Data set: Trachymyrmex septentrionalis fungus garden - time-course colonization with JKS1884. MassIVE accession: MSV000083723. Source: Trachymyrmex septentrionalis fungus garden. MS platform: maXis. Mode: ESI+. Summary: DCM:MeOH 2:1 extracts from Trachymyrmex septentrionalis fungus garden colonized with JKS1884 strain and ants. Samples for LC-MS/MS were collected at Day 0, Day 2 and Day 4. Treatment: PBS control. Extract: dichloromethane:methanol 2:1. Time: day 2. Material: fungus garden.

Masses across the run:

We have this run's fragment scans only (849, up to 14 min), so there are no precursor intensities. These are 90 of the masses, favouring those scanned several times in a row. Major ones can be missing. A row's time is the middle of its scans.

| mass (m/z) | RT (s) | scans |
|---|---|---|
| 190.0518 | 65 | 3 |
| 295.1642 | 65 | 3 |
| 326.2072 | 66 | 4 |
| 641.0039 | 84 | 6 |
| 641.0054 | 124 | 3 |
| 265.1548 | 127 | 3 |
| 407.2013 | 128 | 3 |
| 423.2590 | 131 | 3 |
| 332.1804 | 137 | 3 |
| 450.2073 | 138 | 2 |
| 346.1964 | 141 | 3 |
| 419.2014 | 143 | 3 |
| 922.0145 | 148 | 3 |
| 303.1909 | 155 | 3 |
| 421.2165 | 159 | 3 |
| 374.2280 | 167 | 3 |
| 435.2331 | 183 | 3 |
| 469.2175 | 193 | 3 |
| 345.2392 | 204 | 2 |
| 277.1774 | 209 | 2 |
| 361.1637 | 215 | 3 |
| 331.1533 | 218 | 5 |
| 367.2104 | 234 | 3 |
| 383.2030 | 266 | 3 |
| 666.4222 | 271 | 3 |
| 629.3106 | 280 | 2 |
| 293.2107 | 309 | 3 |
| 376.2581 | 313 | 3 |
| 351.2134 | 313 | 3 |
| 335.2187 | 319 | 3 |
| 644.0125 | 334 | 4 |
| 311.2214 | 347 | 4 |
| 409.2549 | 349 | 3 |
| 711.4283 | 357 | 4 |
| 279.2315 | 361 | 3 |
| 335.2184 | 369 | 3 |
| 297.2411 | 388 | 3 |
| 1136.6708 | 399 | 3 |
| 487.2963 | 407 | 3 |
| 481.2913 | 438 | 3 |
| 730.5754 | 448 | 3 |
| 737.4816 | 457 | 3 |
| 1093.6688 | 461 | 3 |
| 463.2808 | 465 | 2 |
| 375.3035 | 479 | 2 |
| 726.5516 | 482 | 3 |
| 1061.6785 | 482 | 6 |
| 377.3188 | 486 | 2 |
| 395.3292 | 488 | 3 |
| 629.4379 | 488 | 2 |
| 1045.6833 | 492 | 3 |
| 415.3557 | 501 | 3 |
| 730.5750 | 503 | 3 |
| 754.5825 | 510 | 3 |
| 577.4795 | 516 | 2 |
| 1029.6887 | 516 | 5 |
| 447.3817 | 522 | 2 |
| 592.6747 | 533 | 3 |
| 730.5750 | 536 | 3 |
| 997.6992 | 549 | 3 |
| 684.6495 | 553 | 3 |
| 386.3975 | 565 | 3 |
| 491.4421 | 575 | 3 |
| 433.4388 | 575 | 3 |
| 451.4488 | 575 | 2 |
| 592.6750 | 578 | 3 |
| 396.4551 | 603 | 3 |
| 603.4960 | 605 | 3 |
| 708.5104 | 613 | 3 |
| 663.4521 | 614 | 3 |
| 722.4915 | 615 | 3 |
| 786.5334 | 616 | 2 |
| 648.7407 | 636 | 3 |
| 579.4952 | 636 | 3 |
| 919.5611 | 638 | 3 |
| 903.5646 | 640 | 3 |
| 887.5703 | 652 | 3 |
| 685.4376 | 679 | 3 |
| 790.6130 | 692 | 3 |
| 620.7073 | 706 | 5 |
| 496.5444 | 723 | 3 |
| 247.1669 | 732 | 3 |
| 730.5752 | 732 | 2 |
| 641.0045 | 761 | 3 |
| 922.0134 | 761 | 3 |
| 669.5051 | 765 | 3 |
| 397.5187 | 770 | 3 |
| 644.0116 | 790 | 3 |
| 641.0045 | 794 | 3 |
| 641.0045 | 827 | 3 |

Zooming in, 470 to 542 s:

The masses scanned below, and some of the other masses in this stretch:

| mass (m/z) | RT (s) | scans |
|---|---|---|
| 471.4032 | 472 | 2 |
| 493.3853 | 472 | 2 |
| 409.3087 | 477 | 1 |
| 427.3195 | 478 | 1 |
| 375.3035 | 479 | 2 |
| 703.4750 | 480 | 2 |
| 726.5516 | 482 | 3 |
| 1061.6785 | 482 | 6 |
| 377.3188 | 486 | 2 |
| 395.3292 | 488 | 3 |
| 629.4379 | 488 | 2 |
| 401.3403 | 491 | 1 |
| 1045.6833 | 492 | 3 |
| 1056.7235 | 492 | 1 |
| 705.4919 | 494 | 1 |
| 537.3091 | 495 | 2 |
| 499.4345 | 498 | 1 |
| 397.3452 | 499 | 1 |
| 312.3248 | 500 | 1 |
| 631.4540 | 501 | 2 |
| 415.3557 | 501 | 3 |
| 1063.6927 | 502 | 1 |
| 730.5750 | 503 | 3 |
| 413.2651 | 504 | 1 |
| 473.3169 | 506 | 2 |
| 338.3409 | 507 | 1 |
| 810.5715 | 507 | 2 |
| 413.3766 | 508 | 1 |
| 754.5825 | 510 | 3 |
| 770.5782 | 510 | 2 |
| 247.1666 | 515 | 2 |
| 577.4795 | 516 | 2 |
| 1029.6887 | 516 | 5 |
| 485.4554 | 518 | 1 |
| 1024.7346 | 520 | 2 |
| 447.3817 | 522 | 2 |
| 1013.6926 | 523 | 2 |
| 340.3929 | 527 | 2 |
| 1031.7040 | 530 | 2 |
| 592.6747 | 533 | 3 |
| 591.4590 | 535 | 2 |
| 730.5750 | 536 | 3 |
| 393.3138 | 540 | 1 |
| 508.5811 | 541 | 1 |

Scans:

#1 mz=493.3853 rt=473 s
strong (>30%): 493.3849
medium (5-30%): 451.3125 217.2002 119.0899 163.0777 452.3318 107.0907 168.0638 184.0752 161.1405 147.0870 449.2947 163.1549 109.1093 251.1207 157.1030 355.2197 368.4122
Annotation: Fragments with one fitting formula: 161.1405 C6H17N4O+, 157.1030 C12H13+.

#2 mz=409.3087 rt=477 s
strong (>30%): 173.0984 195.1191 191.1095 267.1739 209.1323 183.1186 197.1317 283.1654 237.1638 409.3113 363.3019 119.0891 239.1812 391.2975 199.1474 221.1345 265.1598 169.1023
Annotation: Best ion formula, uncertain: C28H41O2+. A better scan would help confirm this.

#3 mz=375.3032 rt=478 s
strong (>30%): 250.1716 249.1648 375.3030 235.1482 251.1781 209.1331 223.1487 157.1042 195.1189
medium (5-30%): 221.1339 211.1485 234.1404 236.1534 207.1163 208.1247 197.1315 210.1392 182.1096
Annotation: Ranked ion formulas (unconfirmed): C28H39+ 0.76; C20H43N2O2S+ 0.08. Assuming C28H39+: peaks explained: 249.1648 C19H21+, 235.1482 C18H19+, 223.1487 C17H19+, 221.1339 C17H17+, 211.1485 C16H19+, 209.1331 C16H17+, 195.1189 C15H15+.

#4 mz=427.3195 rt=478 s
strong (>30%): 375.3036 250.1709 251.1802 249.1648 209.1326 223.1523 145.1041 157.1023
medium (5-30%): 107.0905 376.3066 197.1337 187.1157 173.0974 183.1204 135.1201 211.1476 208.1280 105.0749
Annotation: The ion is C28H43O3+. A better scan would help confirm this.

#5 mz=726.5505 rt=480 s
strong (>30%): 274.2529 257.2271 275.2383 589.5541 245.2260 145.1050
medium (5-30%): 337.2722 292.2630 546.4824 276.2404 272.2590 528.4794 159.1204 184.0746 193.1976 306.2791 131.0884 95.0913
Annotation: Probably HexCer 35:3;O3, C41H75NO9, as [M+H]+. (p = 0.80).
Peak formulas, by exact mass: 245.2260 C18H29+; 257.2271 C19H29+; 272.2590 C16H34NO2+; 274.2529 C19H32N+; 275.2383 C19H31O+; 292.2630 C19H34NO+; 306.2791 C20H36NO+; 528.4794 C35H62NO2+ (loss of C6H14O7); 546.4824 C39H62O+•

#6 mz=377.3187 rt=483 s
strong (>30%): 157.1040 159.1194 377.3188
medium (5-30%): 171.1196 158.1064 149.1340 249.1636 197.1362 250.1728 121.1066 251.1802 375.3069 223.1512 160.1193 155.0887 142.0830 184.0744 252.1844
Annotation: Fragments with one fitting formula: 149.1340 C11H17+.

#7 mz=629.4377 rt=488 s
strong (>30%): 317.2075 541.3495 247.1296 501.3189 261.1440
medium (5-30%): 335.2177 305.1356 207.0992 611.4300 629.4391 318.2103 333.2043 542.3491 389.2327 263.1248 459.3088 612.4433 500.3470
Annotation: Mass differences fit H2O to 611.4300.

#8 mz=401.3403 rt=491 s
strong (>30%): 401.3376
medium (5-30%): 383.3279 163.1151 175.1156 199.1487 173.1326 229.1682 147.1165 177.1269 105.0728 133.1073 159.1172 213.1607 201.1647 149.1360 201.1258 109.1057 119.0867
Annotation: Fragments with one fitting formula: 159.1172 C12H15+, 119.0867 C9H11+.

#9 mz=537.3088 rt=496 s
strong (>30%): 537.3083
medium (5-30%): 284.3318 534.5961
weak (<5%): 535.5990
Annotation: Best ion formula, uncertain: C31H47NaO4P+. Another ion of the same compound would help confirm this.

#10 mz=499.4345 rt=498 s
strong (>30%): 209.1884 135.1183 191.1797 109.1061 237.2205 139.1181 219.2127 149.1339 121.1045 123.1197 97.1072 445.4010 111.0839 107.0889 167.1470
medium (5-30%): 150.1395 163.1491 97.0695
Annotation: Fragments with one fitting formula: 163.1491 C12H19+, 149.1339 C11H17+, 135.1183 C10H15+.

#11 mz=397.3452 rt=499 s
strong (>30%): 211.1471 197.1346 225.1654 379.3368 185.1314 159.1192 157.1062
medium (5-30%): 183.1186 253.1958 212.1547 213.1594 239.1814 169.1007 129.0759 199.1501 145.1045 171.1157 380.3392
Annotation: Best ion formula, uncertain: C28H45O+. Another ion of the same compound would help confirm this.

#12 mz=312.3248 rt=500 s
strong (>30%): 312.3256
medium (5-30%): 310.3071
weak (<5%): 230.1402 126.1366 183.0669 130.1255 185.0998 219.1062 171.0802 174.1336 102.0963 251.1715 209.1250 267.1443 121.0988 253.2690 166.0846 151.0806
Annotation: Best ion formula, uncertain: C20H42NO+. A better scan would help confirm this.

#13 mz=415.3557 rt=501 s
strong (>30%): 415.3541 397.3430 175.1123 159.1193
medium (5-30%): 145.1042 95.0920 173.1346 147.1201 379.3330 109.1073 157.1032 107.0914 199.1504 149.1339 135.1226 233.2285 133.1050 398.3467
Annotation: Fragments with one fitting formula: 149.1339 C11H17+.

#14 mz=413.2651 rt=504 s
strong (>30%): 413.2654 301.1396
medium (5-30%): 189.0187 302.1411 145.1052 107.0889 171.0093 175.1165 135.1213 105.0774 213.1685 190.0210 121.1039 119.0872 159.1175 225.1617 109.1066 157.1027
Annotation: Likely formula C24H38O4 ([M+Na]+, ion C24H38NaO4+).

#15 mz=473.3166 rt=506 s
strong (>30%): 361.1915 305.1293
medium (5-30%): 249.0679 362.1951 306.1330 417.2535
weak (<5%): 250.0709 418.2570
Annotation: Ranked ion formulas (unconfirmed): C31H41N2O2+ 0.10.

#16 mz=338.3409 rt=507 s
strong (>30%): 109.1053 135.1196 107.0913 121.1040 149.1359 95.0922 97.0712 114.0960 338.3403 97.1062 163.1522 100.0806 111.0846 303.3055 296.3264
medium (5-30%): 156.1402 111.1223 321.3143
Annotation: Mass differences fit H2O + NH3 to 303.3055.

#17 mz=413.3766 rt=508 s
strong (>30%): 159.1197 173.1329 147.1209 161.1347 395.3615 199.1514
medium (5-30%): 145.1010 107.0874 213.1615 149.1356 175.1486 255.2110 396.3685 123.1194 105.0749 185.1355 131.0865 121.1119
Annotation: The ion is C29H49O+. A better scan would help confirm this. Much of the strong signal is not assigned to this ion.

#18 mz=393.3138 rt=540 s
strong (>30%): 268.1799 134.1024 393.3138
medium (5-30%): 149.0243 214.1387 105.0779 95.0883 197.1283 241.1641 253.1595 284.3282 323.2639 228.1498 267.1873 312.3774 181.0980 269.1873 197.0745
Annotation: Best ion formula, uncertain: C28H41O+. A better scan would help confirm this. Much of the strong signal is not assigned to this ion.

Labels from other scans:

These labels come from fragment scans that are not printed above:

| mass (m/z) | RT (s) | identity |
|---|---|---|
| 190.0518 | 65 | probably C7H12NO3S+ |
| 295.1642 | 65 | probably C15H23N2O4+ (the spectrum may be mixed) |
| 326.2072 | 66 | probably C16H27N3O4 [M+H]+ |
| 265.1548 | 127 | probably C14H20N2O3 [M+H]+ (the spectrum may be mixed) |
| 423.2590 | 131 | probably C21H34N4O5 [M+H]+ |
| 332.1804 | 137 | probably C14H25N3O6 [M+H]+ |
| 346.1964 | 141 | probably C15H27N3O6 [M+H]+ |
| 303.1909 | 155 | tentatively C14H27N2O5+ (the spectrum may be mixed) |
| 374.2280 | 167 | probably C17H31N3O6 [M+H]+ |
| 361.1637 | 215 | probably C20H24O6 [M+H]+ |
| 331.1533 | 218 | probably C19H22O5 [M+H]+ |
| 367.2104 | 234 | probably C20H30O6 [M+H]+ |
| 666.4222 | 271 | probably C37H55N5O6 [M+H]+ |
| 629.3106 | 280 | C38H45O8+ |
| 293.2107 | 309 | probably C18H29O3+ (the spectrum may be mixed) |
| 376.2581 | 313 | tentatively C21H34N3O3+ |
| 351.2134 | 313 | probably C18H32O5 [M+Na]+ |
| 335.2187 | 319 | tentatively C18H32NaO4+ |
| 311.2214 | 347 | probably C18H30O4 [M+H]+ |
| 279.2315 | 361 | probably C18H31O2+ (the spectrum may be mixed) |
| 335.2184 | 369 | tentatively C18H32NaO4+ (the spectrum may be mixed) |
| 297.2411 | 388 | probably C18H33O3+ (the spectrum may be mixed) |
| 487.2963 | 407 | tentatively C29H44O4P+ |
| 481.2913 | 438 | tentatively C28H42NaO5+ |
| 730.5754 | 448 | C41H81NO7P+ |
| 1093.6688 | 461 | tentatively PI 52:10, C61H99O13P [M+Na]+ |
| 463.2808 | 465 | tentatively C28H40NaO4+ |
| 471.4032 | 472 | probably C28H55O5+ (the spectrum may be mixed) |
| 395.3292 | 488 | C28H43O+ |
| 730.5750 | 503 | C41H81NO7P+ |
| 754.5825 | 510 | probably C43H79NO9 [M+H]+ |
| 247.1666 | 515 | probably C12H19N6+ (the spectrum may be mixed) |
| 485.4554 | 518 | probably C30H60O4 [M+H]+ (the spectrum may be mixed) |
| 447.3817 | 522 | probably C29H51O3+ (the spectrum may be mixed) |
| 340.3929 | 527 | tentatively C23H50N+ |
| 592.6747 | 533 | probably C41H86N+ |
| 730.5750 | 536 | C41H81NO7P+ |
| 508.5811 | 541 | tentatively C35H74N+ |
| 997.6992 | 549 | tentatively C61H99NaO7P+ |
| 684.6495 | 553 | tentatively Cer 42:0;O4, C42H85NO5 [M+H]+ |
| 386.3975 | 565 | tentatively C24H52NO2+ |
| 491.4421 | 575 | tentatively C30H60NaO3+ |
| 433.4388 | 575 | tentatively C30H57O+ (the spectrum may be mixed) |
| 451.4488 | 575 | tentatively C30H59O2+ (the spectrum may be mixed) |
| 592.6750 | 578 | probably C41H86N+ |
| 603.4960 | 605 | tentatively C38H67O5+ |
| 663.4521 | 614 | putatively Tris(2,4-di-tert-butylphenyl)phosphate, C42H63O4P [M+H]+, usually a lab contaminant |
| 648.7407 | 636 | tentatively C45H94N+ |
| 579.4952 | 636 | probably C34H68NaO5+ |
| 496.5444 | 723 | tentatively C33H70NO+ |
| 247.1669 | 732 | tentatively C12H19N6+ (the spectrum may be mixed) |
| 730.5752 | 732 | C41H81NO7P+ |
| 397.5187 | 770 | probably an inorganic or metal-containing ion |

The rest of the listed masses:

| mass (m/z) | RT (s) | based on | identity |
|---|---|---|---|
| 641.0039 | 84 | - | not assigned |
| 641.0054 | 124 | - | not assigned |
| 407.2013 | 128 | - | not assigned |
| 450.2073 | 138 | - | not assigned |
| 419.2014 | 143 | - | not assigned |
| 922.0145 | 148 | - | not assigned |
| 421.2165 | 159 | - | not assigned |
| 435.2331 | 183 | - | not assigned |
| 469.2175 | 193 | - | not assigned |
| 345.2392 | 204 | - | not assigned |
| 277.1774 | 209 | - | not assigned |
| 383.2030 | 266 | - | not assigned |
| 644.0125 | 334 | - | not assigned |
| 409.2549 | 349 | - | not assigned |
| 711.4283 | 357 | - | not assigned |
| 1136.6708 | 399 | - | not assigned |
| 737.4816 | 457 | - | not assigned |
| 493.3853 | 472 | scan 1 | not assigned |
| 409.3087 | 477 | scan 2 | tentatively C28H41O2+ |
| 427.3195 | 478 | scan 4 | probably C28H43O3+ |
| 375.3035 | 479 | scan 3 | not assigned |
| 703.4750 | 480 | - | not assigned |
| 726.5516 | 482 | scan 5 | likely HexCer 35:3;O3, C41H75NO9 [M+H]+ |
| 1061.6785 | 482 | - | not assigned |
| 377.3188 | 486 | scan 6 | not assigned |
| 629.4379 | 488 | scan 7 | not assigned |
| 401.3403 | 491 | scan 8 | not assigned |
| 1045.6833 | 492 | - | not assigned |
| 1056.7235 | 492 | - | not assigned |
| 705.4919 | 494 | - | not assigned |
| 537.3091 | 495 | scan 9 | tentatively C31H47NaO4P+ |
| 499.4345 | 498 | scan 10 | not assigned |
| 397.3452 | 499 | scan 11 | tentatively C28H45O+ |
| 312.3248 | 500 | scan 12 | tentatively C20H42NO+ |
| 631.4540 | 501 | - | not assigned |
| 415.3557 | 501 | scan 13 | not assigned |
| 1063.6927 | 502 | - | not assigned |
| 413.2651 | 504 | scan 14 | probably C24H38O4 [M+Na]+ |
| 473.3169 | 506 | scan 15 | not assigned |
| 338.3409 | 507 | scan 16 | not assigned |
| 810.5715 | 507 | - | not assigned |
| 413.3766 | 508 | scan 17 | probably C29H49O+ (the spectrum may be mixed) |
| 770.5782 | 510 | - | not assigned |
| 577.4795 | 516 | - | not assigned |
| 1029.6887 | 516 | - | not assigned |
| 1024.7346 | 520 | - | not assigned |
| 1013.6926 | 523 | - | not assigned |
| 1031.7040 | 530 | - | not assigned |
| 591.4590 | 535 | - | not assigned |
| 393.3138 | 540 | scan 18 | tentatively C28H41O+ (the spectrum may be mixed) |
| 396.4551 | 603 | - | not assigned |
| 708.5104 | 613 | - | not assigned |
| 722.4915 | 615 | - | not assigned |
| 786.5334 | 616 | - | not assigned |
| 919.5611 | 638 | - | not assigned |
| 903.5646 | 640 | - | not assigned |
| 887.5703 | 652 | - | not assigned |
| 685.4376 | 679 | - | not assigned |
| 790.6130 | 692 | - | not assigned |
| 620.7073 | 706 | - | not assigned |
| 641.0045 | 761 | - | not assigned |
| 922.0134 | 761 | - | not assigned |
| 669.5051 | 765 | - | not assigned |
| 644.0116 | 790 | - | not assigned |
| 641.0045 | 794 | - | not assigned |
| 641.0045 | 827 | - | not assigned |